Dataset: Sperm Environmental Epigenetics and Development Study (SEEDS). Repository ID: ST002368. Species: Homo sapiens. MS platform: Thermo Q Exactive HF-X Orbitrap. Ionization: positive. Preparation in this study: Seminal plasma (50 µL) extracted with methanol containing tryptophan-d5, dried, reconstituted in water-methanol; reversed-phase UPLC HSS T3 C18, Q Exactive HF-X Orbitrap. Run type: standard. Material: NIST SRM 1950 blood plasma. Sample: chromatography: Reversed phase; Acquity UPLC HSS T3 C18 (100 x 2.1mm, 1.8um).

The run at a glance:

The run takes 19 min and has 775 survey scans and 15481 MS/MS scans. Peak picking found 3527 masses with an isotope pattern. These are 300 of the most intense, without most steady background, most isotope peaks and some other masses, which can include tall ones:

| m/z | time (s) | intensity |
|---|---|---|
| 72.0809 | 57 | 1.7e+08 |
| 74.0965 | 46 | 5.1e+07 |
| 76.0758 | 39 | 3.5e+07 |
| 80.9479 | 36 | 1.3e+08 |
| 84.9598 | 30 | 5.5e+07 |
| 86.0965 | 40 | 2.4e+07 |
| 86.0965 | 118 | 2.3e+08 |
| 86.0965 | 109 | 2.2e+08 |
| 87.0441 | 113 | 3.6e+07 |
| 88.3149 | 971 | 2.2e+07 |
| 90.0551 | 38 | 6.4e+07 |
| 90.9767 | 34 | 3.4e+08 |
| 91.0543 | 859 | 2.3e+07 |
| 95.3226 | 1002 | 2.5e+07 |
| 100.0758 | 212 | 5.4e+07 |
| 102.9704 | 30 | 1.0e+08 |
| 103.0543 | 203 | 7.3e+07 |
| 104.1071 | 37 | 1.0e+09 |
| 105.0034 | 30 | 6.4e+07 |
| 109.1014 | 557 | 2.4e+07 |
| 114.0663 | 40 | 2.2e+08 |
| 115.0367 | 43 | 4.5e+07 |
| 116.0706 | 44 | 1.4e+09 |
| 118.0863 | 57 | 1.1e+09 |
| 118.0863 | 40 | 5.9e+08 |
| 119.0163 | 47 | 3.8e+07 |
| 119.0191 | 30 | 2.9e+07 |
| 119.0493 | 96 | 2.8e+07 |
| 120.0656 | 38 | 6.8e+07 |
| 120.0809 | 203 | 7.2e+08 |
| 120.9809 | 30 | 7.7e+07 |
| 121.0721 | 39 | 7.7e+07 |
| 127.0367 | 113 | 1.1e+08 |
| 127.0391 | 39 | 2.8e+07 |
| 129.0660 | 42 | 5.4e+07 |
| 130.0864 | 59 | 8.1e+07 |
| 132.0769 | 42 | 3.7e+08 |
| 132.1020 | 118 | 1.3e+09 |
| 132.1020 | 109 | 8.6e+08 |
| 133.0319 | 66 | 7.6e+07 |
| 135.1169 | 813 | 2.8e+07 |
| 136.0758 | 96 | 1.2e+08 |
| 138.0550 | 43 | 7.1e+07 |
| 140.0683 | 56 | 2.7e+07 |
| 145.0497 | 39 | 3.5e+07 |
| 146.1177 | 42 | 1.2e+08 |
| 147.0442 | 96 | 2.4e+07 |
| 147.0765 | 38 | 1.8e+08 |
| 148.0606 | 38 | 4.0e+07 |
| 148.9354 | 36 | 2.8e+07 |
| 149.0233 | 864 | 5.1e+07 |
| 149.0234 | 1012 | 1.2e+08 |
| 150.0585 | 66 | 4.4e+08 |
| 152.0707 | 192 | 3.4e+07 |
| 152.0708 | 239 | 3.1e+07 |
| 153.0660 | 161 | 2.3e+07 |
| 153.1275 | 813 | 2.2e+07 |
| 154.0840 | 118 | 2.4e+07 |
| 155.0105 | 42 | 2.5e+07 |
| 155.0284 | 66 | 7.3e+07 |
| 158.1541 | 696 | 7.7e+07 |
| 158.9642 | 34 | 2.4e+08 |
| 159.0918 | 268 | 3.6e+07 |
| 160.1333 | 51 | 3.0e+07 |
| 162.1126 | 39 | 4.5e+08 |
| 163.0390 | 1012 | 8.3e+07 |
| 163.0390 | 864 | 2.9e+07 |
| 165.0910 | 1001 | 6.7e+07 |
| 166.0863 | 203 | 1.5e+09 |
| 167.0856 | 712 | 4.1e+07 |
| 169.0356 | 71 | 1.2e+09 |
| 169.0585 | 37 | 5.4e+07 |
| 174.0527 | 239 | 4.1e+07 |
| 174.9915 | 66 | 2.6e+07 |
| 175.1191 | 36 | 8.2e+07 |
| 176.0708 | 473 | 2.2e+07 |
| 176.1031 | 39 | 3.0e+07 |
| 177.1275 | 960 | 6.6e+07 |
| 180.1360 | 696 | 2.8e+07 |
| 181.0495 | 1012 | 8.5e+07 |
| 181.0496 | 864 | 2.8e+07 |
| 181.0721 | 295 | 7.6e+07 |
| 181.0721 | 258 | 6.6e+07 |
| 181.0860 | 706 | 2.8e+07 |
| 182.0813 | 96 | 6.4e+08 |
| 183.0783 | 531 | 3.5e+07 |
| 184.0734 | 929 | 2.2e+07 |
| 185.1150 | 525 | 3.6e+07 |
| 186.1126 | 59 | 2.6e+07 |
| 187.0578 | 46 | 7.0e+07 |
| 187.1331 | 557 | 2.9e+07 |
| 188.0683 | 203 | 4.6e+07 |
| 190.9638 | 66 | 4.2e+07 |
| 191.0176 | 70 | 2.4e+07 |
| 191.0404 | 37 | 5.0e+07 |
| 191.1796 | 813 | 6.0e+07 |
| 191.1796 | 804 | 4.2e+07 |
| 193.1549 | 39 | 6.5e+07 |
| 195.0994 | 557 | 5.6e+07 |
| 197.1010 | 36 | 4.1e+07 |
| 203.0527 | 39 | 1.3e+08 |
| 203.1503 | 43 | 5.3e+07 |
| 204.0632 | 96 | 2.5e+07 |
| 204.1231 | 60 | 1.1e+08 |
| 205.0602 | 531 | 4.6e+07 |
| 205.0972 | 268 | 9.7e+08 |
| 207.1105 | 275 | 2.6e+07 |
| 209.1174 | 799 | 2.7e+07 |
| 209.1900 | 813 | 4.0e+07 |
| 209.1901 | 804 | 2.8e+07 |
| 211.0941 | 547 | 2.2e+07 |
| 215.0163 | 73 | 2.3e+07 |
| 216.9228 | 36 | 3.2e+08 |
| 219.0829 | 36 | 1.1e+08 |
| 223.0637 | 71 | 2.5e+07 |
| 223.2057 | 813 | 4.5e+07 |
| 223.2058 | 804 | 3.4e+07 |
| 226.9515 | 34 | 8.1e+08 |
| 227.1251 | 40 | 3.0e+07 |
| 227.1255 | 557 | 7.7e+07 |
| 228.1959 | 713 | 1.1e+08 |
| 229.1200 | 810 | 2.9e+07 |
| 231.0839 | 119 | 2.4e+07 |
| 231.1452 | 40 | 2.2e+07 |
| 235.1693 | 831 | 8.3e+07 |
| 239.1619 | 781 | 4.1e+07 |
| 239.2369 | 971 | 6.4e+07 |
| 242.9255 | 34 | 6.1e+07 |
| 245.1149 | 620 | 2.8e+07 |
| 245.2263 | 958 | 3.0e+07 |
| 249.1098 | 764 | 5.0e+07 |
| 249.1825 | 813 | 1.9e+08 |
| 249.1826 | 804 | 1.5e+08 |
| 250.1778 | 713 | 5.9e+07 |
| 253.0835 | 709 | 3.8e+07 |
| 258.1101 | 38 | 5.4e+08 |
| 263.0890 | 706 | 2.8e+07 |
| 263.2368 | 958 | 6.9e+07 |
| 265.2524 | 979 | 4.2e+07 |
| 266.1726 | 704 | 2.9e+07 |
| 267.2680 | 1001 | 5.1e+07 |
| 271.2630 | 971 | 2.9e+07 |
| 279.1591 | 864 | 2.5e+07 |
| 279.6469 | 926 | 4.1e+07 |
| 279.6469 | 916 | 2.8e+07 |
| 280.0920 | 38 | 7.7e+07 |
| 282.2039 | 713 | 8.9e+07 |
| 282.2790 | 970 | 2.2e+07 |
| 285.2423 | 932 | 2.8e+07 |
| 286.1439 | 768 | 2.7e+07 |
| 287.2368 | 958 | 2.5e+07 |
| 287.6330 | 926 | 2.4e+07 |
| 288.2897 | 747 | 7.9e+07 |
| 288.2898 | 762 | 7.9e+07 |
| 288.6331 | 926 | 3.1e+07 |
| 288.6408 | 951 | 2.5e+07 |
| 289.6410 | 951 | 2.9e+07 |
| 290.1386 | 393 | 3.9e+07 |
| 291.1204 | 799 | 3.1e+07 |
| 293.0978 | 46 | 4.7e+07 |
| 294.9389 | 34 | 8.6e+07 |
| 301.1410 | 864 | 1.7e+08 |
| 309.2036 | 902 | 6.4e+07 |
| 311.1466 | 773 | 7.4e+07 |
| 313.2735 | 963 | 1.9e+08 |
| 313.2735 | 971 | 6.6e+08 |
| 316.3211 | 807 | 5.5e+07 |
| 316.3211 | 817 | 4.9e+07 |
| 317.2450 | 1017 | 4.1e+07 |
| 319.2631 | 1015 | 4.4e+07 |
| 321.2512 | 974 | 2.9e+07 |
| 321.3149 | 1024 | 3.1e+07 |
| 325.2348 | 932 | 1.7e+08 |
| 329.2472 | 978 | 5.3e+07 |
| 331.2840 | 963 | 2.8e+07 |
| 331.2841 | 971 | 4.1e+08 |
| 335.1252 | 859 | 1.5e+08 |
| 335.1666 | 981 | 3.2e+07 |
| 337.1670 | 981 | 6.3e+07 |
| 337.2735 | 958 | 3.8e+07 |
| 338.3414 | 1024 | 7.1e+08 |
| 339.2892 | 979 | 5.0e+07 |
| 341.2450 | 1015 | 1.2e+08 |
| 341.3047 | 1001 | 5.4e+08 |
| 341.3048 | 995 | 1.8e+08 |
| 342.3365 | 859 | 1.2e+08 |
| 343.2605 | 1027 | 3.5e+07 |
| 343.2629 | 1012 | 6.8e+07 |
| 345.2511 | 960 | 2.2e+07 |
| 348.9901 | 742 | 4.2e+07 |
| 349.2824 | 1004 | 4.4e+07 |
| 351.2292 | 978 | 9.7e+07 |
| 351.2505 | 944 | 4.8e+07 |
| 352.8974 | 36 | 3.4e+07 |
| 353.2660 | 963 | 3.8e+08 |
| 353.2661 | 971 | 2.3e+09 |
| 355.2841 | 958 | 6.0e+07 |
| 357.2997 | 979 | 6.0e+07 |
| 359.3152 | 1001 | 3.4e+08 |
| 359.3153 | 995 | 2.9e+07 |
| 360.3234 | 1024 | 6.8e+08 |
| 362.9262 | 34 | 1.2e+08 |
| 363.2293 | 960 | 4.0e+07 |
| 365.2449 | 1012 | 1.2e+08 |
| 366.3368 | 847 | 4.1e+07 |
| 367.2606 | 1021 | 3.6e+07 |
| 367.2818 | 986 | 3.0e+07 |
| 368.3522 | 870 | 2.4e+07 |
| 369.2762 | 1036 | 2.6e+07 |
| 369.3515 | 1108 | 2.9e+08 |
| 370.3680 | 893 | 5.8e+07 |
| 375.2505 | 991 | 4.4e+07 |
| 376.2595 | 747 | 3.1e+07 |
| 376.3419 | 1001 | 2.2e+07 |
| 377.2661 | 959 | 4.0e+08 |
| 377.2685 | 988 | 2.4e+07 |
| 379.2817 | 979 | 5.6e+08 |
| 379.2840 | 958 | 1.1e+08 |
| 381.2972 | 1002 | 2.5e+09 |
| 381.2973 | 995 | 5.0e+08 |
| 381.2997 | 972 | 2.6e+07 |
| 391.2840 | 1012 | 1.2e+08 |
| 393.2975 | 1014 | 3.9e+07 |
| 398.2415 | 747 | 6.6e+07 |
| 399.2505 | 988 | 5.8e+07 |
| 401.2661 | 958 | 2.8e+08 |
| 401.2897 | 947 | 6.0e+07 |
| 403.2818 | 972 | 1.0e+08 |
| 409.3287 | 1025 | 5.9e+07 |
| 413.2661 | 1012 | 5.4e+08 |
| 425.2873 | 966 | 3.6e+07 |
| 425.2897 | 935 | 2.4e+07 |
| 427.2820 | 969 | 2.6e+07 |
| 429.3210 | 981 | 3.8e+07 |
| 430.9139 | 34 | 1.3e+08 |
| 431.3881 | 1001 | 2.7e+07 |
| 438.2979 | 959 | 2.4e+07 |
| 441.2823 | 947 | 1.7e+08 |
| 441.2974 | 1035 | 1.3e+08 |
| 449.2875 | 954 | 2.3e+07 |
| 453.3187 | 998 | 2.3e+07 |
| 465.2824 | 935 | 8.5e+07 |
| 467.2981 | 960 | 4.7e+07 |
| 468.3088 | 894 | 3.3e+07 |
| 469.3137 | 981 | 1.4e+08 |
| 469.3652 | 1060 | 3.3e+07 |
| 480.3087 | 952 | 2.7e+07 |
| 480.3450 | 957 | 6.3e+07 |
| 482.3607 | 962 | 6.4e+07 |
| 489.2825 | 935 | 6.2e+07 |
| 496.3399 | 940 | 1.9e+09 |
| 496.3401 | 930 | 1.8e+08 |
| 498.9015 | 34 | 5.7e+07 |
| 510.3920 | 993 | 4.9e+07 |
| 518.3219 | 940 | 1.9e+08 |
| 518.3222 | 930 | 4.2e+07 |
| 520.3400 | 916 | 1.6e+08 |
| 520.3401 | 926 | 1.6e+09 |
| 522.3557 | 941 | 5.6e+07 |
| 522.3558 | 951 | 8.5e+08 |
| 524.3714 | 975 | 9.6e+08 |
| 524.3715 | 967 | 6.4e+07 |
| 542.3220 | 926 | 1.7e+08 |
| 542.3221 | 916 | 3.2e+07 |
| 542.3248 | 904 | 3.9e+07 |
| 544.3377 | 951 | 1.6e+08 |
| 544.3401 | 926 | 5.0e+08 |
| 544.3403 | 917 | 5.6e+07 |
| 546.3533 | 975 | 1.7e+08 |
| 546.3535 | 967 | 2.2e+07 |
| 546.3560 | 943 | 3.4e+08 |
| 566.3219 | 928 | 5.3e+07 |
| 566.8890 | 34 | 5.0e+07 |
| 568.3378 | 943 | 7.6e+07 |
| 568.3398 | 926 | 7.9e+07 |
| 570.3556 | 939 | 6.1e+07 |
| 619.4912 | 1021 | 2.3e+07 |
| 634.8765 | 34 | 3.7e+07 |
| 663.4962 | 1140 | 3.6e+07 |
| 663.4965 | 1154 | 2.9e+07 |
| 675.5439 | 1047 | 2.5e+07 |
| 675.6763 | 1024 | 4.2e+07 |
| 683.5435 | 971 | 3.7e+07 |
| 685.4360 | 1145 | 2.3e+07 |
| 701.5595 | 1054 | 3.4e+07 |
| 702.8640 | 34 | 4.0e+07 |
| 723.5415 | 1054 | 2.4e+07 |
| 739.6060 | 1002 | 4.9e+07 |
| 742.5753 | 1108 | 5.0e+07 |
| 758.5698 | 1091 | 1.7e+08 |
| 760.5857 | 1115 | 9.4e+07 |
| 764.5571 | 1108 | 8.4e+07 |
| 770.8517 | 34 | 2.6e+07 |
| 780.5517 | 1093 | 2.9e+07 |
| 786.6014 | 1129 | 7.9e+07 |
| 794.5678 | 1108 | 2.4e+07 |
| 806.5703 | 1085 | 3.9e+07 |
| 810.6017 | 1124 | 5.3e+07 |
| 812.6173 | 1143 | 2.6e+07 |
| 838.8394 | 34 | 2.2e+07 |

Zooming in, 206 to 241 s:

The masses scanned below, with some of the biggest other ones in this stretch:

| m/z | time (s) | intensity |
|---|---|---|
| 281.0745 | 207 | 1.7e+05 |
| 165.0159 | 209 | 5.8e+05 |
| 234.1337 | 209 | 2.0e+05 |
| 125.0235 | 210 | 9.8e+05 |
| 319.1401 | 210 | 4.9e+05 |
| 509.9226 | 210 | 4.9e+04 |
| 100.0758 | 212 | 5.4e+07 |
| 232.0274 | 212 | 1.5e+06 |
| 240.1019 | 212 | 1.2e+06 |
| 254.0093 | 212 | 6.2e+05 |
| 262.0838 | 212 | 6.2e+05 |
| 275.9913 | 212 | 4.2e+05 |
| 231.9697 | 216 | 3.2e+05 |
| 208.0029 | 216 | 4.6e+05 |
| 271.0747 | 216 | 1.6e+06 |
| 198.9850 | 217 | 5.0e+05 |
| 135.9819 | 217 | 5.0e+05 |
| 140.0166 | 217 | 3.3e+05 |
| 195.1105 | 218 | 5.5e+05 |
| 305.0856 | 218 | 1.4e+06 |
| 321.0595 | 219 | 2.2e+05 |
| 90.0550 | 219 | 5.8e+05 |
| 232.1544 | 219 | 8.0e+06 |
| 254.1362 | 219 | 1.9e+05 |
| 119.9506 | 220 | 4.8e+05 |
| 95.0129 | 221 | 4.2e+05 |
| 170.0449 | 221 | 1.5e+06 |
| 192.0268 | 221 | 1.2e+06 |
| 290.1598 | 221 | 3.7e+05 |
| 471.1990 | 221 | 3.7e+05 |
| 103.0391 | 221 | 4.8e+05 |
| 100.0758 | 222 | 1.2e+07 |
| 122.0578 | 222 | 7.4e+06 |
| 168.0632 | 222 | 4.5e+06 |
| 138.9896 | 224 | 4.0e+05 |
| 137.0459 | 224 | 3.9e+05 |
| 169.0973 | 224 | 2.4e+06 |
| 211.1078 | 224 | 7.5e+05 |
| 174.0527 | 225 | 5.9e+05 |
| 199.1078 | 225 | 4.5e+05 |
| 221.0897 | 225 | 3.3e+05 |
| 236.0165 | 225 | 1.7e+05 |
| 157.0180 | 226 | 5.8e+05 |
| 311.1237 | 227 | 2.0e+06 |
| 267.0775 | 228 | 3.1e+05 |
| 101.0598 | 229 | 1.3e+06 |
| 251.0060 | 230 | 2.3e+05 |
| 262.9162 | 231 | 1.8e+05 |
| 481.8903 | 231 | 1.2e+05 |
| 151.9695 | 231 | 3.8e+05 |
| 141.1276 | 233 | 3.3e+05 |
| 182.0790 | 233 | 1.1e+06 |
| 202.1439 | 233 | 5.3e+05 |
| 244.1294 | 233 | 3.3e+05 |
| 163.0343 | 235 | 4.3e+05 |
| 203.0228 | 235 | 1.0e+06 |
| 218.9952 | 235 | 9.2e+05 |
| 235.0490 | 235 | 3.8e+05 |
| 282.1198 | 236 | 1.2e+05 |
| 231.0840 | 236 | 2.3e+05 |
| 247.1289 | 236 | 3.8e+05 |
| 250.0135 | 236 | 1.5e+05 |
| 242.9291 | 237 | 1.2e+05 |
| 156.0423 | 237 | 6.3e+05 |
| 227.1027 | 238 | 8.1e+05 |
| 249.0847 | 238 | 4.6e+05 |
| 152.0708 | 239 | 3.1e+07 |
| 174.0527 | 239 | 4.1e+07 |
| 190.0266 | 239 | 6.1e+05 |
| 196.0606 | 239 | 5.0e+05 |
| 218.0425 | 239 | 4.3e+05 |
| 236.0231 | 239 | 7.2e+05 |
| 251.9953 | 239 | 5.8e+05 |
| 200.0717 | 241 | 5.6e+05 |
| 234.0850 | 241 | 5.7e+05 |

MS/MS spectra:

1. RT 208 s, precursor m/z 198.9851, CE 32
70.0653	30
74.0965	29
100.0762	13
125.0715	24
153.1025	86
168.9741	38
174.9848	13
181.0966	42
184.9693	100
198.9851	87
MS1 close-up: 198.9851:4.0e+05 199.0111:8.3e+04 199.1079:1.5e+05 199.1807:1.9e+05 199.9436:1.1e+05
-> Likely inorganic or metal-containing ion. A better scan would help confirm this. The spectrum may be mixed.

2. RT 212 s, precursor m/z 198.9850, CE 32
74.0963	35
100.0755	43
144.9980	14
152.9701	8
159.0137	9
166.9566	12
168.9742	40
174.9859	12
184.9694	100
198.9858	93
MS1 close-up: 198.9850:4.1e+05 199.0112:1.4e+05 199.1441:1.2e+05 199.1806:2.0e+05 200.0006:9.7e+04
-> Likely inorganic or metal-containing ion. The spectrum may be mixed.

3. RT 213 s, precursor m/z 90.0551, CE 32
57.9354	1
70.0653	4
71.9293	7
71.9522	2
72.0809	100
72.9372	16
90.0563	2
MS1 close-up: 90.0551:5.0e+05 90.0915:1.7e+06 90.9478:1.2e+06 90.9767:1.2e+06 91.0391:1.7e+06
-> Best ion formula, uncertain: C3H8NO2+. Some main peaks are unassigned, so the spectrum may be mixed. The spectrum may be mixed.

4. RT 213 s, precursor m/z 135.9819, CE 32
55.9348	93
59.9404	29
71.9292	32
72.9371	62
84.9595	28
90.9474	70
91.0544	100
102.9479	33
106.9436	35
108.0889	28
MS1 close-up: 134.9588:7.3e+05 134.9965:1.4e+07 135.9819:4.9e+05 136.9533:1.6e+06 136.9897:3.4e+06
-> Likely inorganic or metal-containing ion. The spectrum may be mixed.

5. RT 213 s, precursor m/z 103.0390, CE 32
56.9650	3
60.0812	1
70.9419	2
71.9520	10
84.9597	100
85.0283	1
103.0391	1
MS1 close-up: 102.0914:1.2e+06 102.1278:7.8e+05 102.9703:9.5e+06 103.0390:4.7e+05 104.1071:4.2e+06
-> Ion C4H7O3+, likely [M+H]+ of C4H6O3; structure open. Some main peaks are unassigned, so the spectrum may be mixed. The spectrum may be mixed.

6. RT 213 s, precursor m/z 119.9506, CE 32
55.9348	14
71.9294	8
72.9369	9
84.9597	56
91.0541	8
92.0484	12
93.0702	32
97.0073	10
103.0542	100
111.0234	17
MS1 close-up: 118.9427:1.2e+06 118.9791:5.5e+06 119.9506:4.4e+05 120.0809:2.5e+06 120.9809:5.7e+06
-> Likely inorganic or metal-containing ion. A better scan would help confirm this. The spectrum may be mixed.

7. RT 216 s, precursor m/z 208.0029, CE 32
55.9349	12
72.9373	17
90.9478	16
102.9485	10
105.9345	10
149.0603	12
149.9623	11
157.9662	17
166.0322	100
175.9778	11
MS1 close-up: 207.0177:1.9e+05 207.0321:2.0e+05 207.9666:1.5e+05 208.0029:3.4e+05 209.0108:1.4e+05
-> Likely inorganic or metal-containing ion.

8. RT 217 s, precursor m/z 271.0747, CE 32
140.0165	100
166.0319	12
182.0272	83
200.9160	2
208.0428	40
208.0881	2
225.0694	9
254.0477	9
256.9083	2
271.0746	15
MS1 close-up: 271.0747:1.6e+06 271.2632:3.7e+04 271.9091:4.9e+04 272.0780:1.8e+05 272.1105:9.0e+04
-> Likely 3-(Cystein-S-yl)paracetamol, CC(=O)Nc1ccc(O)c(SCC(N)C(=O)O)c1 (C11H14N2O4S, [M+H]+).
Annotated peaks:
271.0746 C11H15N2O4S+ (precursor)
254.0477 C11H12NO4S+ (loss of NH3)
225.0694 C10H13N2O2S+ (loss of CH2O2)
208.0428 C10H10NO2S+ (loss of CH5NO2)
182.0272 C8H8NO2S+ (*Sc1cc(NC(C)=O)ccc1O)
166.0319 C8H8NOS+
140.0165 C6H6NOS+
Structure candidates for C11H14N2O4S [M+H]+, most likely first:
0.76 3-(Cystein-S-yl)paracetamol, CC(=O)Nc1ccc(O)c(SCC(N)C(=O)O)c1
0.24 something else

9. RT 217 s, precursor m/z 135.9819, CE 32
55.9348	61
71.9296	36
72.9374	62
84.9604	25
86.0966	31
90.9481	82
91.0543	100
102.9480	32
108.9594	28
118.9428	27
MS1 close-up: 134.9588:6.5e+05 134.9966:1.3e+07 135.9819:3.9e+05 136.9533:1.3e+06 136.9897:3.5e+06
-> Likely inorganic or metal-containing ion. The spectrum may be mixed.

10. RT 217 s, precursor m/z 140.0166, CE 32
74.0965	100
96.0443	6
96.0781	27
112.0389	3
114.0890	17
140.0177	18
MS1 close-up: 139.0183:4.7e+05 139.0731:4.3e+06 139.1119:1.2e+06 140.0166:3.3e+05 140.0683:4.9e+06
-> Not annotated. The spectrum may be mixed.

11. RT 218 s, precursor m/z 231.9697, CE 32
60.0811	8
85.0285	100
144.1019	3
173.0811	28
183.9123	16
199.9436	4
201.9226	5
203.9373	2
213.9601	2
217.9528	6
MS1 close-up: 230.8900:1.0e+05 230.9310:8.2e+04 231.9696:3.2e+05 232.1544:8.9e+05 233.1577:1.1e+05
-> Likely inorganic or metal-containing ion. A better scan would help confirm this. The spectrum may be mixed.

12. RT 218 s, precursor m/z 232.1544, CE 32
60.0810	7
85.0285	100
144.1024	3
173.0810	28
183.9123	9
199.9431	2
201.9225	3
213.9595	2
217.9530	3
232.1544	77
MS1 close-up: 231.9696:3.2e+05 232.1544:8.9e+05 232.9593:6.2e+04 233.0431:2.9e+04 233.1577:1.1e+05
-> [M+H]+ of CAR 4:0, C11H21NO4 (rule-based lipid annotation). Branching and the place of the chain on the backbone are not determined.
Annotated peaks:
232.1544 C11H22NO4+ (precursor)
173.0810 C8H13O4+ (loss of C3H9N)
85.0285 C4H5O2+
60.0810 C3H10N+

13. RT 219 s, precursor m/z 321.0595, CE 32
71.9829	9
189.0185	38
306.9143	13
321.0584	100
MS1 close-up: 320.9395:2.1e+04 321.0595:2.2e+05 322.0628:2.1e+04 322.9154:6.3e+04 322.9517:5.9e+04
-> Best ion formula, uncertain: C11H14KN4O5+. This ion alone may not settle the call.

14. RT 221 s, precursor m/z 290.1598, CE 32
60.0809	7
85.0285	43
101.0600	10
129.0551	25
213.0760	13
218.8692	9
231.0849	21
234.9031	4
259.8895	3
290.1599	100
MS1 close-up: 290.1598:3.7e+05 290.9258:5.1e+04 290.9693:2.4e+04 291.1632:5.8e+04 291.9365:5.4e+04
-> acylcarnitine; CAR 6:1;O2; C13H23NO6; [M+H]+.
Annotated peaks:
290.1599 C13H24NO6+ (precursor)
213.0760 C10H13O5+
129.0551 C6H9O3+
101.0600 C5H9O2+
85.0285 C4H5O2+
60.0809 C3H10N+

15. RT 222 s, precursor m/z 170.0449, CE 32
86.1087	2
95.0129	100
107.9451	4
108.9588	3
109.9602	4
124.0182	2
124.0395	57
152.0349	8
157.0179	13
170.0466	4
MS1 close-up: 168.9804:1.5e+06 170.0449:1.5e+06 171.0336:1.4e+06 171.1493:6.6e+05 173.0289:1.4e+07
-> C7H7NO4, seen as [M+H]+; assigned to N-(2-furoyl)glycine, O=C(O)CNC(=O)c1ccco1.
Annotated peaks:
170.0466 C7H8NO4+ (precursor)
152.0349 C7H6NO3+ (loss of H2O)
124.0395 C6H6NO2+ (loss of CH2O2)
95.0129 C5H3O2+ (*C(=O)c1ccco1)
Structure candidates for C7H7NO4 [M+H]+, most likely first:
0.94 N-(2-furoyl)glycine, O=C(O)CNC(=O)c1ccco1
0.06 something else

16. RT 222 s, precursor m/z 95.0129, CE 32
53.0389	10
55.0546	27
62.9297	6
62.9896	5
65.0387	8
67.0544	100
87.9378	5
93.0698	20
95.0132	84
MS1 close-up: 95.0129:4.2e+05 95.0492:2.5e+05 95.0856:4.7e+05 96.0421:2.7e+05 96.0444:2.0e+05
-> Comes out with scan 15, whose fragments include this mass, so it may be a piece broken off in the ion source. From this scan alone: Best ion formula, uncertain: C5H3O2+. The spectrum may be mixed.

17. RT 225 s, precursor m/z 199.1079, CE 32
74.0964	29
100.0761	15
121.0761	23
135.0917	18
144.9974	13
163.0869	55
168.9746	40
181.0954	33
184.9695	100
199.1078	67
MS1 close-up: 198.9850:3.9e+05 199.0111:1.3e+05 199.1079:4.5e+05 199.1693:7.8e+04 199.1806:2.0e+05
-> Composition C9H15N2O3+; not identified further. This ion alone may not settle the call. The spectrum may be mixed.

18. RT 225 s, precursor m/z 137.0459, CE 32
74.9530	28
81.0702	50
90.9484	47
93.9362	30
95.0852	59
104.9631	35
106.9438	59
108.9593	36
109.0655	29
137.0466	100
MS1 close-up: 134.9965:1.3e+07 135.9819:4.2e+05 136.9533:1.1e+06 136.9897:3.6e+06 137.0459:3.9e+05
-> Best ion formula, uncertain: C5H5N4O+. The call may need more than this one scan. Some main peaks are unassigned, so the spectrum may be mixed. The spectrum may be mixed.

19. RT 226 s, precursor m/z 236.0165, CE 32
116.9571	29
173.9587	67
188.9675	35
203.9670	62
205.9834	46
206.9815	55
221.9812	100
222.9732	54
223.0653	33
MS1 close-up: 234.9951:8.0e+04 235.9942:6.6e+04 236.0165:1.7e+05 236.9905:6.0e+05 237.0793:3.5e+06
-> Likely inorganic or metal-containing ion.

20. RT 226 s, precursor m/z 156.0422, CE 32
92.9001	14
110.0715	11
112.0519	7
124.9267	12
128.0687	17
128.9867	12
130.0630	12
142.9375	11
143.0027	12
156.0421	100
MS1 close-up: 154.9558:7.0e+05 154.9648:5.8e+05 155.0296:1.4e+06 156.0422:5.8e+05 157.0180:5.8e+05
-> Mass differences fit CO2 to 112.0519.

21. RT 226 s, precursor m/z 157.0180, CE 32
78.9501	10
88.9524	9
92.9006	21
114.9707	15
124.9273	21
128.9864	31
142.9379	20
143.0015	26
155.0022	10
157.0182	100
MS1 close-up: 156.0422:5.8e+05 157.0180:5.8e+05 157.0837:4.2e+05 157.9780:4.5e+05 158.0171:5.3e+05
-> Likely inorganic or metal-containing ion. The spectrum may be mixed.

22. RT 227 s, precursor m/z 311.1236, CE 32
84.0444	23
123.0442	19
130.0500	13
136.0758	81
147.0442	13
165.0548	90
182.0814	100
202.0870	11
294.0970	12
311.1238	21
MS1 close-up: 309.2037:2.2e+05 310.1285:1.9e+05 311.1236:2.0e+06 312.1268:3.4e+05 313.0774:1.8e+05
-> C14H18N2O6, seen as [M+H]+. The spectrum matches Glutamyltyrosine, NC(CCC(=O)NC(Cc1ccc(O)cc1)C(=O)O)C(=O)O (MSI level 2). Stereochemistry is not determined.
Annotated peaks:
311.1238 C14H19N2O6+ (precursor)
294.0970 C14H16NO6+ (loss of NH3)
202.0870 C12H12NO2+
182.0814 C9H12NO3+ (*NC(Cc1ccc(O)cc1)C(=O)O)
165.0548 C9H9O3+ (*C(Cc1ccc(O)cc1)C(=O)O)
147.0442 C9H7O2+
136.0758 C8H10NO+ tyrosine immonium
130.0500 C5H8NO3+ (*C(=O)CCC(N)C(=O)O)
123.0442 C7H7O2+
84.0444 C4H6NO+

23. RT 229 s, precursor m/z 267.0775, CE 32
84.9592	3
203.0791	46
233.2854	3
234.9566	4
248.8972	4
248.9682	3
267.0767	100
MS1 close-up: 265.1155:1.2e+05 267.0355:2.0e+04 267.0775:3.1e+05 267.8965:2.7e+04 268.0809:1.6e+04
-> Best ion formula, uncertain: C10H16N2NaO3S+.
Annotated peaks:
267.0767 C10H16N2NaO3S+ (precursor)
203.0791 C9H12N2NaO2+ (loss of CH4OS)
Structure candidates for C10H16N2O3S [M+Na]+, most likely first:
0.43 Cyclo(L-Pro-OMet), C[S+]([O-])CCC1NC(=O)C2CCCN2C1=O
0.57 something else

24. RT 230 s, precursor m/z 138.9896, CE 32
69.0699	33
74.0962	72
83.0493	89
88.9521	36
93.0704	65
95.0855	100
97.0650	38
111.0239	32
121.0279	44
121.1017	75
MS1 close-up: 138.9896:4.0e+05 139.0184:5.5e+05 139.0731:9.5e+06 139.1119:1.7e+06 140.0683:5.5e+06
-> Unassigned. The spectrum may be mixed.

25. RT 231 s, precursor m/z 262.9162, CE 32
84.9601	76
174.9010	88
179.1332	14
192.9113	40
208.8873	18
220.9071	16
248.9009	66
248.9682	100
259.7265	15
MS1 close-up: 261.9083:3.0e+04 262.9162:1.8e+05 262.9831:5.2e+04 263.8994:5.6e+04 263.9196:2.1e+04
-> Likely inorganic or metal-containing ion.

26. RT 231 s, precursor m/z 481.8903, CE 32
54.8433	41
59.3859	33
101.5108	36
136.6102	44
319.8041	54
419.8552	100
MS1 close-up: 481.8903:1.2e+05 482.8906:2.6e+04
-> Likely inorganic or metal-containing ion. A better scan would help confirm this.

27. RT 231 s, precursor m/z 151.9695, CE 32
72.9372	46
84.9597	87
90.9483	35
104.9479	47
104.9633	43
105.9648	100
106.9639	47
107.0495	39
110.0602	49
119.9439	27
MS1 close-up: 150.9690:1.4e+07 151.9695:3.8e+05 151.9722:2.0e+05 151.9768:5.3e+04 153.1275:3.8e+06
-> Likely inorganic or metal-containing ion. The spectrum may be mixed.

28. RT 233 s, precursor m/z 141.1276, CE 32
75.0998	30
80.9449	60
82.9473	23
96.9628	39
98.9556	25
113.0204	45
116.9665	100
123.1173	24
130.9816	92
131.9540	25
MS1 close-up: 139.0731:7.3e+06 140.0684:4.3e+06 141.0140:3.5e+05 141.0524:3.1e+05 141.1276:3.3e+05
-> Best ion formula, uncertain: C9H17O+. Some main peaks are unassigned, so the spectrum may be mixed. The spectrum may be mixed.

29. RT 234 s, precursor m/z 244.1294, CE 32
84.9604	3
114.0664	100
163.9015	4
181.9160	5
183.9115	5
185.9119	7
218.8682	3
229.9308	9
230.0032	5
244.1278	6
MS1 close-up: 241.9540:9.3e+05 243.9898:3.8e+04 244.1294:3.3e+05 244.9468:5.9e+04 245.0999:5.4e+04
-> Composition C10H18N3O4+; not identified further. This ion alone may not settle the call.
Annotated peaks:
244.1278 C10H18N3O4+ (precursor)
114.0664 C4H8N3O+

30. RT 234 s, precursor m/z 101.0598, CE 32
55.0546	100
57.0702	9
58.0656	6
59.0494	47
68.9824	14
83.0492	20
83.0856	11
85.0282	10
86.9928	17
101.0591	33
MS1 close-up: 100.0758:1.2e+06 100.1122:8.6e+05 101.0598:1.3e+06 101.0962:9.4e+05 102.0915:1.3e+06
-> Tentatively 5-valerolactone, O=C1CCCCO1 or a related isomer (C5H8O2, [M+H]+). The spectrum may be mixed.
Annotated peaks:
101.0591 C5H9O2+ (precursor)
85.0282 C4H5O2+ (loss of CH4)
83.0492 C5H7O+ (loss of H2O)
59.0494 C3H7O+ (loss of C2H2O)
57.0702 C4H9+ (loss of CO2)
55.0546 C4H7+ (loss of CH2O2)
Structure candidates for C5H8O2 [M+H]+, most likely first:
0.27 5-valerolactone, O=C1CCCCO1
0.06 Gamma-Valerolactone, CC1CCC(=O)O1
0.04 4-pentenoic acid, C=CCCC(=O)O
0.63 something else

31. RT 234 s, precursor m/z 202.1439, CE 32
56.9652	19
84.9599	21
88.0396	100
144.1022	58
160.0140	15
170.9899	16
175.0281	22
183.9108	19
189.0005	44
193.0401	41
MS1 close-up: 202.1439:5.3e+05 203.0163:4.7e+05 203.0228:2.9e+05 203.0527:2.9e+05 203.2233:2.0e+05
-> Composition C10H20NO3+; not identified further. Some main peaks are unassigned, so the spectrum may be mixed.

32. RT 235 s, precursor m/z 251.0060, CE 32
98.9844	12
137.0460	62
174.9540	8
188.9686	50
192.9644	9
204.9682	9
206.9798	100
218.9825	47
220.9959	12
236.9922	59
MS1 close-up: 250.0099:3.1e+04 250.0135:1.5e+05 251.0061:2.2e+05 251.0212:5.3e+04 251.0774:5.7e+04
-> Likely inorganic or metal-containing ion.

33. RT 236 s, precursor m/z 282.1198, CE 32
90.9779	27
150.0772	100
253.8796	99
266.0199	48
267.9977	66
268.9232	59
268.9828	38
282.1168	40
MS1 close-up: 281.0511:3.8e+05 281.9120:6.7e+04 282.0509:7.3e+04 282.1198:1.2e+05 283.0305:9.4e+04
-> Composition C11H16N5O4+; not identified further. The spectrum may be mixed.

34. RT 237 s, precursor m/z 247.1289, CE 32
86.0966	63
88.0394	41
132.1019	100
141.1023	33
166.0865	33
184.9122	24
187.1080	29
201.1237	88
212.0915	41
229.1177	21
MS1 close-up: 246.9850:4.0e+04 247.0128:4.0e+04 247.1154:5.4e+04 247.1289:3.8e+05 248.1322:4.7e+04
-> C10H18N2O5, [M+H]+: aspartylleucine or an isomer (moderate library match). CC(C)CC(NC(=O)C(N)CC(=O)O)C(=O)O.
Annotated peaks:
229.1177 C10H17N2O4+ (loss of H2O)
212.0915 C10H14NO4+ (loss of H2O + NH3)
201.1237 C9H17N2O3+ (loss of CH2O2)
187.1080 C8H15N2O3+ (loss of C2H4O2)
166.0865 C9H12NO2+
141.1023 C7H13N2O+
132.1019 C6H14NO2+
88.0394 C3H6NO2+
86.0966 C5H12N+

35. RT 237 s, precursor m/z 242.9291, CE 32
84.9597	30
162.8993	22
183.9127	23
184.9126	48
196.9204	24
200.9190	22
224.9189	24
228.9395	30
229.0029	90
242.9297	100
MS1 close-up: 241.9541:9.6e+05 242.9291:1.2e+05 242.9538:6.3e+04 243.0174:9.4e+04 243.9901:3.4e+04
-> Likely inorganic or metal-containing ion. The spectrum may be mixed.

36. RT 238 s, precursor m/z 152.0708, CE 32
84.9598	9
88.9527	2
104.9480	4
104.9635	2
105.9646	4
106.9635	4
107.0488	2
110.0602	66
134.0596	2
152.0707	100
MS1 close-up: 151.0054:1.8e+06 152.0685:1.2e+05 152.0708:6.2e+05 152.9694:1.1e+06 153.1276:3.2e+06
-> Best ion formula, uncertain: C8H10NO2+. The spectrum may be mixed.
Annotated peaks:
152.0707 C8H10NO2+ (precursor)
110.0602 C6H8NO+ (loss of C2H2O)
Structure candidates for C8H9NO2 [M+H]+, most likely first:
0.17 Acetaminophen, CC(=O)Nc1ccc(O)cc1
0.83 something else

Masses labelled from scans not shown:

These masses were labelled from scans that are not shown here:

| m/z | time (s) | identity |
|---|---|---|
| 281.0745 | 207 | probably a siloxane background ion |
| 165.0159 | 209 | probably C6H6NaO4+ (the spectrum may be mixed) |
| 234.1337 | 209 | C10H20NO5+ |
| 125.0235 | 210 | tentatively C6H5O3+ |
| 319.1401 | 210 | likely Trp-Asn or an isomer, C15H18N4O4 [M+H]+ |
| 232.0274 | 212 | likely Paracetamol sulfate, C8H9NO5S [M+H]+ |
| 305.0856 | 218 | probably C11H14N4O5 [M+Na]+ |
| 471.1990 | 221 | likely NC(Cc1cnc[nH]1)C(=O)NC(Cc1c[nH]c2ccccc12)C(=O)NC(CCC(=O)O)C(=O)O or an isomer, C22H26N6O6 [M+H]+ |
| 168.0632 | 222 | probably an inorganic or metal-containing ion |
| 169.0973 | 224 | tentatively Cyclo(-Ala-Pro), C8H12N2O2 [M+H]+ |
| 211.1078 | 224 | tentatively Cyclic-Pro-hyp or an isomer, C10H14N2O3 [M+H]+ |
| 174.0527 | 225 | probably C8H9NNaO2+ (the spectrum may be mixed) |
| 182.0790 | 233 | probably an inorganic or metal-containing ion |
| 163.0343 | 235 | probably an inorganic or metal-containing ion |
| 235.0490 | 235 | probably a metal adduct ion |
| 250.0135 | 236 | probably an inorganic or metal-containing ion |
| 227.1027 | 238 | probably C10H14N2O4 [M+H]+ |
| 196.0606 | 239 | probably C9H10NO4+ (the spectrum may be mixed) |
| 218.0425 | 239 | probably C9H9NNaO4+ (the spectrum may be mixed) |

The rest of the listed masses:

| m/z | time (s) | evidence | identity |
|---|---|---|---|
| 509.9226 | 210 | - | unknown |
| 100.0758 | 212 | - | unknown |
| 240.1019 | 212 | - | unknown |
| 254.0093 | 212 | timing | probably [M+Na]+ of the molecule that gives 232.0274 (likely Paracetamol sulfate) |
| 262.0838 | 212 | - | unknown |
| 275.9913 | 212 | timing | probably [M+2Na-H]+ of the molecule that gives 232.0274 (likely Paracetamol sulfate) |
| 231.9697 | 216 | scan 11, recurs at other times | probably an inorganic or metal-containing ion (perhaps background, or a peak's tail) |
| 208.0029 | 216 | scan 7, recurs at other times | probably an inorganic or metal-containing ion (perhaps background, or a peak's tail) |
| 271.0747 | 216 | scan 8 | likely 3-(Cystein-S-yl)paracetamol, C11H14N2O4S [M+H]+ |
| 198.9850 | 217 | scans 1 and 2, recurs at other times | probably an inorganic or metal-containing ion (perhaps background, or a peak's tail) |
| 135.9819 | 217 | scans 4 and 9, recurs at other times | probably an inorganic or metal-containing ion (perhaps background, or a peak's tail) |
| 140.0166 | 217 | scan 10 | unknown |
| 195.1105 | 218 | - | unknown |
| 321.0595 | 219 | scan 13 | tentatively C11H14KN4O5+ |
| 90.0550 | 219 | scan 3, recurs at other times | tentatively C3H8NO2+ (the spectrum may be mixed) (perhaps background, or a peak's tail) |
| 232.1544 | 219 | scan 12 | CAR 4:0, C11H21NO4 [M+H]+ |
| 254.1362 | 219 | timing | probably [M+Na]+ of the molecule that gives 232.1544 (CAR 4:0) |
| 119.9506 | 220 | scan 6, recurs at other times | probably an inorganic or metal-containing ion (perhaps background, or a peak's tail) |
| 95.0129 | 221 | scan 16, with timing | C5H3O2+, probably an in-source fragment of the molecule that gives 170.0449 (N-(2-furoyl)glycine) |
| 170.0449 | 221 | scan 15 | N-(2-furoyl)glycine, C7H7NO4 [M+H]+ |
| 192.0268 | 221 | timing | probably [M+Na]+ of the molecule that gives 170.0449 (N-(2-furoyl)glycine) |
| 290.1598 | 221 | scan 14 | CAR 6:1;O2, C13H23NO6 [M+H]+ |
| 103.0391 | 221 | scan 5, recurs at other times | probably C4H6O3 [M+H]+ (the spectrum may be mixed) (perhaps background, or a peak's tail) |
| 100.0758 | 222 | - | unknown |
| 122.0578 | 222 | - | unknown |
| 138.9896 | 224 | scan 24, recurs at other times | unknown (perhaps background, or a peak's tail) |
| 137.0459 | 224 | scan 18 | tentatively C5H5N4O+ (the spectrum may be mixed) |
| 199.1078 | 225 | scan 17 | probably C9H15N2O3+ (the spectrum may be mixed) |
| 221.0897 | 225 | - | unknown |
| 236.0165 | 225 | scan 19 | probably an inorganic or metal-containing ion |
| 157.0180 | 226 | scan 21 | probably an inorganic or metal-containing ion |
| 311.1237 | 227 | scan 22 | putatively Glutamyltyrosine, C14H18N2O6 [M+H]+ |
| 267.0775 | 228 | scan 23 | tentatively C10H16N2NaO3S+ |
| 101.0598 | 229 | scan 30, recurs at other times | tentatively 5-valerolactone or an isomer, C5H8O2 [M+H]+ (the spectrum may be mixed) (perhaps background, or a peak's tail) |
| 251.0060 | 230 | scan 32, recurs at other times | probably an inorganic or metal-containing ion (perhaps background, or a peak's tail) |
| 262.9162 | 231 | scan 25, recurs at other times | probably an inorganic or metal-containing ion (perhaps background, or a peak's tail) |
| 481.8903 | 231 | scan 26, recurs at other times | probably an inorganic or metal-containing ion (perhaps background, or a peak's tail) |
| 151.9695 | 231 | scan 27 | probably an inorganic or metal-containing ion |
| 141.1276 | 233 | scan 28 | tentatively C9H17O+ (the spectrum may be mixed) |
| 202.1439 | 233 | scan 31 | probably C10H20NO3+ (the spectrum may be mixed) |
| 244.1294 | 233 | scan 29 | probably C10H18N3O4+ |
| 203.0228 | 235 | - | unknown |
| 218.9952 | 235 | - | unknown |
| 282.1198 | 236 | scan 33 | probably C11H16N5O4+ (the spectrum may be mixed) |
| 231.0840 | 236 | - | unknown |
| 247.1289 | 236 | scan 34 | tentatively aspartylleucine or an isomer, C10H18N2O5 [M+H]+ |
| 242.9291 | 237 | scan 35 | probably an inorganic or metal-containing ion |
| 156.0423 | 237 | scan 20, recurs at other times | unknown (perhaps background, or a peak's tail) |
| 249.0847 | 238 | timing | probably [M+Na]+ of the molecule that gives 227.1027 (C10H14N2O4) |
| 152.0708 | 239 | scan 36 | tentatively C8H10NO2+ (the spectrum may be mixed), which with 174.0527 and 190.0266 fits [M+H]+ of C8H9NO2 |
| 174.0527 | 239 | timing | probably [M+Na]+ of the molecule that gives 152.0708 (tentatively C8H9NO2) |
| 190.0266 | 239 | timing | probably [M+K]+ of the molecule that gives 152.0708 (tentatively C8H9NO2) |
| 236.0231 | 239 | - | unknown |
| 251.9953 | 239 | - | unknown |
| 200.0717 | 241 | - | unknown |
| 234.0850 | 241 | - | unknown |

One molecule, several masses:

- At 212 s, 3 masses probably come from one molecule, likely Paracetamol sulfate (C8H9NO5S): 232.0274 [M+H]+, 254.0093 [M+Na]+ and 275.9913 [M+2Na-H]+.
- At 219 s, 2 masses probably come from one molecule, CAR 4:0 (C11H21NO4): 232.1544 [M+H]+ and 254.1362 [M+Na]+.
- At 221 s, 3 masses probably come from one molecule, N-(2-furoyl)glycine (C7H7NO4): 170.0449 [M+H]+, 192.0268 [M+Na]+ and 95.0129 fragment.
- At 238 s, 2 masses probably come from one molecule, C10H14N2O4: 227.1027 [M+H]+ and 249.0847 [M+Na]+.
- At 239 s, 3 masses probably come from one molecule, C8H9NO2: 152.0708 [M+H]+, 174.0527 [M+Na]+ and 190.0266 [M+K]+.